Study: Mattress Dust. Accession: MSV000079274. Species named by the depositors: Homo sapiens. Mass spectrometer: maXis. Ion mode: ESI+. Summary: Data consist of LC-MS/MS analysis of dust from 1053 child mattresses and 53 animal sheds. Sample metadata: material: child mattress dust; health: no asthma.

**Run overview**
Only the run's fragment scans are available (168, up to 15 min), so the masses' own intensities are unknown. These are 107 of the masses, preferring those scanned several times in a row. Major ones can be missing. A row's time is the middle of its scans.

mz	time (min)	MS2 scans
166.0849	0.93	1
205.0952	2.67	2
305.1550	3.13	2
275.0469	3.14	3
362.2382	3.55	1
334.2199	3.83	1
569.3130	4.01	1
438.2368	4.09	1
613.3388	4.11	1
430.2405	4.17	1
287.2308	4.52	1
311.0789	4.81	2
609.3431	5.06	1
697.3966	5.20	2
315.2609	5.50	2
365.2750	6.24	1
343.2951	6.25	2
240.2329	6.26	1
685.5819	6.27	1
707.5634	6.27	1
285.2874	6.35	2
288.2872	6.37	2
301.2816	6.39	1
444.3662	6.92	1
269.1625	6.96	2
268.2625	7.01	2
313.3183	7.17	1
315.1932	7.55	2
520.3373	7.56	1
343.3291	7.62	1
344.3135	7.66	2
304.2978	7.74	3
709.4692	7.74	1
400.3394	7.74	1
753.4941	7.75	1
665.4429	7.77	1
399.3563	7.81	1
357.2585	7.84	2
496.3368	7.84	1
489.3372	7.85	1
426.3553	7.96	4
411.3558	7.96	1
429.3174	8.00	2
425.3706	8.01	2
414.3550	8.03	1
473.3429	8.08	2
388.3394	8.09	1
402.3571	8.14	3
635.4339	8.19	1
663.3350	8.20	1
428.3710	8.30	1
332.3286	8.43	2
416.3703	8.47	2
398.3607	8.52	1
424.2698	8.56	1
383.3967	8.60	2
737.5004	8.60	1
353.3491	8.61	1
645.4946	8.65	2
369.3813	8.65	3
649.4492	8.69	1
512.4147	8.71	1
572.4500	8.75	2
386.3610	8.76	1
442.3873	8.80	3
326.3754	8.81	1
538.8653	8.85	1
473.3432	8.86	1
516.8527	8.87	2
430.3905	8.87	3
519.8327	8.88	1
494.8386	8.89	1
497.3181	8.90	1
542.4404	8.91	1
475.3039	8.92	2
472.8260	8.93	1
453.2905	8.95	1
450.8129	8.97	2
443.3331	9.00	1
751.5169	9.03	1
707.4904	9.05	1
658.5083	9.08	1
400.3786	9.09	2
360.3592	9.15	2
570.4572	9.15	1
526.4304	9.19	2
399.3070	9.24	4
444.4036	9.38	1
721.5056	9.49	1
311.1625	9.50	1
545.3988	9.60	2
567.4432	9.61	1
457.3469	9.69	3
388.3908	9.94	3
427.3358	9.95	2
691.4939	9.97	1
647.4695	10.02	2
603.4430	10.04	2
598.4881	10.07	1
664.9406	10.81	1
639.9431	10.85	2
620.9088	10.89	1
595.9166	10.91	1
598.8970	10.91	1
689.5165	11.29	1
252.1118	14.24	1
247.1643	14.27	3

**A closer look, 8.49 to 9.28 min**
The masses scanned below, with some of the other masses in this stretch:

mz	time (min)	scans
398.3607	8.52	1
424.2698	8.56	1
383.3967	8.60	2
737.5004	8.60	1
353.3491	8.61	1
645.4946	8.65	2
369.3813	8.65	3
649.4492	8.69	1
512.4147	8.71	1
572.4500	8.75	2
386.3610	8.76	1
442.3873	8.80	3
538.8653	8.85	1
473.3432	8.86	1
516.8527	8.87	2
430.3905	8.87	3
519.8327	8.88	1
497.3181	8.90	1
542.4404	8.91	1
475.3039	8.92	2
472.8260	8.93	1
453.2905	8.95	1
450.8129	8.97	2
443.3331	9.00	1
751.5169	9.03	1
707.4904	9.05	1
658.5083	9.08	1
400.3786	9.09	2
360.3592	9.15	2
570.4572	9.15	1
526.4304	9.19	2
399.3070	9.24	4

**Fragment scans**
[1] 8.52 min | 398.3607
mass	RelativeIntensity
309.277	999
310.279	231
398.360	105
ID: [M]+ of C24H48NO3; a weak lead is CCCCCCCCC=CCCCCCCCC(=O)OCC[N+](C)(C)CCO or something close to it. Confidence 0.58. Class: Fatty Acyls.
Annotated peaks: 309.277: C20H37O2+ loss of C4H11NO; 398.360: precursor

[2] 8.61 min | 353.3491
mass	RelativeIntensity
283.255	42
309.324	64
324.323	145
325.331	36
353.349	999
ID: Ion C22H45N2O+, likely [M+H]+ of C22H44N2O; structure open. Confidence 0.76.
Chance of each structure: 2-(2-heptadecyl-4,5-dihydroimidazol-1-yl)ethanol, CCCCCCCCCCCCCCCCCC1=NCCN1CCO as [M+H]+: 43%; CCCCCCCCCCCCCCCC1=NCC[N+]1(CC)CCO as [M]+: 4%; other: 53%
Annotated peaks: 309.324: C20H41N2+ loss of C2H4O; 324.323: C21H42NO+ loss of CH3N; 353.349: precursor

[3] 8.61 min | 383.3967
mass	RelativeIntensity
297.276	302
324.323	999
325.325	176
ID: [M]+ of C24H51N2O; a weak lead is trimethyl-[3-(octadecanoylamino)propyl]azanium, CCCCCCCCCCCCCCCCCC(=O)NCCC[N+](C)(C)C or something close to it. Confidence 0.51. Class: Fatty Acyls.
Chance of each structure for C24H51N2O [M]+: trimethyl-[3-(octadecanoylamino)propyl]azanium, CCCCCCCCCCCCCCCCCC(=O)NCCC[N+](C)(C)C: 42%; trimethyl-[2-[methyl(octadecanoyl)amino]ethyl]azanium, CCCCCCCCCCCCCCCCCC(=O)N(C)CC[N+](C)(C)C: 4%; other: 54%
Annotated peaks: 324.323: C21H42NO+ loss of C3H9N

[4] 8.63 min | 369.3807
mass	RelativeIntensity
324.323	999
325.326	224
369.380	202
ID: [M+H]+ of C23H48N2O; probably Stearamidopropyl dimethylamine, CCCCCCCCCCCCCCCCCC(=O)NCCCN(C)C or a near isomer. Confidence 0.80. Class: Fatty Acyls.
Annotated peaks: 324.323: C21H42NO+ loss of C2H7N; 369.380: precursor

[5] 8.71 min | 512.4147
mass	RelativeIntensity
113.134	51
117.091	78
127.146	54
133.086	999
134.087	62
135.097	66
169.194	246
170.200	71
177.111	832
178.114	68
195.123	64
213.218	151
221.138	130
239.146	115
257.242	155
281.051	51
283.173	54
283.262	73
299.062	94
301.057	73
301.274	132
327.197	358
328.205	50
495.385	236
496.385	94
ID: [M+NH4]+ of C26H54O8; a weak lead is Dodecylheptaglycol, CCCCCCCCCCCCOCCOCCOCCOCCOCCOCCOCCO or something close to it. Confidence 0.64. Class: Organooxygen compounds.
Annotated peaks: 113.134: C8H17+; 117.091: C6H13O2+; 127.146: C9H19+; 133.086: C6H13O3+; 169.194: C12H25+; 177.111: C8H17O4+; 195.123: C8H19O5+; 221.138: C10H21O5+; 239.146: C10H23O6+; 283.173: C12H27O7+; 495.385: C26H55O8+ loss of NH3; 496.385: C25H54NO8+ loss of CH4

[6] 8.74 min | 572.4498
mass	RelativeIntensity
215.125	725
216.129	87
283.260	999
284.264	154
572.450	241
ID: Ion formula probably C32H62NO7+. Confidence 0.67.
Chance of each structure for C32H62NO7 [M]+: CCCCCCCCCCCCCCCC(=O)OCC[N+](C)(CCO)CCOC(=O)CCCCCCCC(=O)O (in silico): 14%; other: 86%
Annotated peaks: 215.125: C11H19O4+; 283.260: C18H35O2+; 572.450: precursor

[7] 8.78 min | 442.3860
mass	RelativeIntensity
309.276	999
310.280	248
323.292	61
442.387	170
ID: Ion formula probably C26H52NO4+. This scan alone may not settle the call. Confidence 0.87.
Annotated peaks: 309.276: C20H37O2+; 323.292: C21H39O2+; 442.387: precursor

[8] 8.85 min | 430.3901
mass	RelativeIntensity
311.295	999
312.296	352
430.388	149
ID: [M]+ of C25H52NO4; a weak lead is bis(2-hydroxyethyl)-methyl-(2-octadecanoyloxyethyl)azanium, CCCCCCCCCCCCCCCCCC(=O)OCC[N+](C)(CCO)CCO or something close to it. Confidence 0.62.
Annotated peaks: 311.295: C20H39O2+; 430.388: precursor

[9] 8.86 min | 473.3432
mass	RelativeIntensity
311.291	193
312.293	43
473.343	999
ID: Ion C24H50NaO7+, likely [M+Na]+ of C24H50O7; structure open. Confidence 0.91. Class: Organooxygen compounds. This ion alone may not settle the call.
Annotated peaks: 311.291: C20H39O2+; 473.343: precursor

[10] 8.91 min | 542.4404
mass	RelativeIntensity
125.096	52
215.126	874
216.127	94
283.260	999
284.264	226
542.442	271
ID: Ion formula probably C31H60NO6+. Confidence 0.67.
Chance of each structure for C31H60NO6 [M]+: CCCCCCCCCCCCCCCC(=O)OCC[N+](C)(C)CCOC(=O)CCCCCCCC(=O)O (in silico): 15%; other: 85%
Annotated peaks: 125.096: C8H13O+; 215.126: C11H19O4+; 283.260: C18H35O2+; 542.442: precursor

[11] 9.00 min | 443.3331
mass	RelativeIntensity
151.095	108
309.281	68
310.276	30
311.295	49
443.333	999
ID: Ion C23H48NaO6+, likely [M+Na]+ of C23H48O6; structure open. Confidence 0.88. Class: Organooxygen compounds. This ion alone may not settle the call.
Annotated peaks: 151.095: C6H15O4+; 309.281: C20H37O2+; 311.295: C20H39O2+; 443.333: precursor

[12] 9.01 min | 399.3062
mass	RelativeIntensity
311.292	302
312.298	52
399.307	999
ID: [M+Na]+ of C21H44O5; a weak lead is 2-[2-[2-(2-tridecan-7-yloxyethoxy)ethoxy]ethoxy]ethanol, CCCCCCC(CCCCCC)OCCOCCOCCOCCO or something close to it. Confidence 0.51. Class: Organooxygen compounds. This ion alone may not settle the call.
Annotated peaks: 311.292: C20H39O2+; 399.307: precursor

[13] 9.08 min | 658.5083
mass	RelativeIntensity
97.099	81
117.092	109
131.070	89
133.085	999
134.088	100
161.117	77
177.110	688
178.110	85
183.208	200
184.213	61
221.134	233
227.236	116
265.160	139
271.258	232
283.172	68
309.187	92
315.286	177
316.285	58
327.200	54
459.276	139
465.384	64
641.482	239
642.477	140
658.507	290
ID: [M+NH4]+ of C33H68O11; a weak lead is C13-Alcohol-10-ethoxylate, CCCCCCCCCCCCCOCCOCCOCCOCCOCCOCCOCCOCCOCCOCCO or something close to it. Confidence 0.52. Class: Organooxygen compounds.
Chance of each structure for C33H68O11 [M+NH4]+: C13-Alcohol-10-ethoxylate, CCCCCCCCCCCCCOCCOCCOCCOCCOCCOCCOCCOCCOCCOCCO: 41%; CC(C)CCCCCCCCCCOCCOCCOCCOCCOCCOCCOCCOCCOCCOCCO: 4%; other: 55%
Annotated peaks: 117.092: C6H13O2+; 131.070: C6H11O3+; 133.085: C6H13O3+; 161.117: C8H17O3+; 221.134: C17H17+; 227.236: C15H31O+; 265.160: C19H21O+; 309.187: C21H25O2+; 315.286: C19H39O3+; 316.285: C18H38NO3+; 327.200: C14H31O8+; 459.276: C20H43O11+; 641.482: C33H69O11+ loss of NH3; 642.477: C32H68NO11+ loss of CH4; 658.507: precursor

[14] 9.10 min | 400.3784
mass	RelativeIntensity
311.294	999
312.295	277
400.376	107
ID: [M]+ of C24H50NO3; a weak lead is 2-hydroxyethyl-dimethyl-(2-octadecanoyloxyethyl)azanium, CCCCCCCCCCCCCCCCCC(=O)OCC[N+](C)(C)CCO or something close to it. Confidence 0.59.
Annotated peaks: 311.294: C20H39O2+ loss of C4H11NO; 400.376: precursor

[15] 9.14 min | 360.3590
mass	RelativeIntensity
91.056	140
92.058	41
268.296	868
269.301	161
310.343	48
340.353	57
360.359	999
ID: Composition C25H46N+; not identified further. This scan alone may not settle the call.

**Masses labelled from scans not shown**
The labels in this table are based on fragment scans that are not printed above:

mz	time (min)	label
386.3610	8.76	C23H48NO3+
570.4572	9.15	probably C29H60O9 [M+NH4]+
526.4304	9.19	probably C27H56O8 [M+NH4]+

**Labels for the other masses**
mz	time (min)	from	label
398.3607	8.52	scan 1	tentatively CCCCCCCCC=CCCCCCCCC(=O)OCC[N+](C)(C)CCO or an isomer, C24H48NO3 [M]+, usually a lab contaminant
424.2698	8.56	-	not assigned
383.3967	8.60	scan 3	tentatively trimethyl-[3-(octadecanoylamino)propyl]azanium or an isomer, C24H51N2O [M]+
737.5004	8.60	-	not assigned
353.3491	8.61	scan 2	probably C22H44N2O [M+H]+
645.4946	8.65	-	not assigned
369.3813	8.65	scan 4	likely Stearamidopropyl dimethylamine or an isomer, C23H48N2O [M+H]+, usually a lab contaminant
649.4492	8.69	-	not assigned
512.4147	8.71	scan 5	tentatively Dodecylheptaglycol or an isomer, C26H54O8 [M+NH4]+, usually a lab contaminant
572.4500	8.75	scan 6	tentatively C32H62NO7+
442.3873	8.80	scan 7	tentatively C26H52NO4+
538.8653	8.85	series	probably a PEG-type polymer or detergent, in a series 44.026 Da apart in neutral mass
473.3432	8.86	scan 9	probably C24H50O7 [M+Na]+
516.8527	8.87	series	probably a PEG-type polymer or detergent, in a series 44.026 Da apart in neutral mass
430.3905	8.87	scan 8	tentatively bis(2-hydroxyethyl)-methyl-(2-octadecanoyloxyethyl)azanium or an isomer, C25H52NO4 [M]+, usually a lab contaminant
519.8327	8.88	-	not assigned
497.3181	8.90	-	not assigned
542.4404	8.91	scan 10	tentatively C31H60NO6+
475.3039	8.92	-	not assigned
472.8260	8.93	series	probably a PEG-type polymer or detergent, in a series 44.026 Da apart in neutral mass
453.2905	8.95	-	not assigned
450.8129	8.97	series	probably a PEG-type polymer or detergent, in a series 44.026 Da apart in neutral mass
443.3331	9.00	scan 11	probably C23H48O6 [M+Na]+
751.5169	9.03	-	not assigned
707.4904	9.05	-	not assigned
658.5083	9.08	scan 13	tentatively C13-Alcohol-10-ethoxylate or an isomer, C33H68O11 [M+NH4]+, usually a lab contaminant
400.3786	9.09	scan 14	tentatively 2-hydroxyethyl-dimethyl-(2-octadecanoyloxyethyl)azanium or an isomer, C24H50NO3 [M]+, usually a lab contaminant
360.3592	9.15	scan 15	probably C25H46N+
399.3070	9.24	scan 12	tentatively 2-[2-[2-(2-tridecan-7-yloxyethoxy)ethoxy]ethoxy]ethanol or an isomer, C21H44O5 [M+Na]+, usually a lab contaminant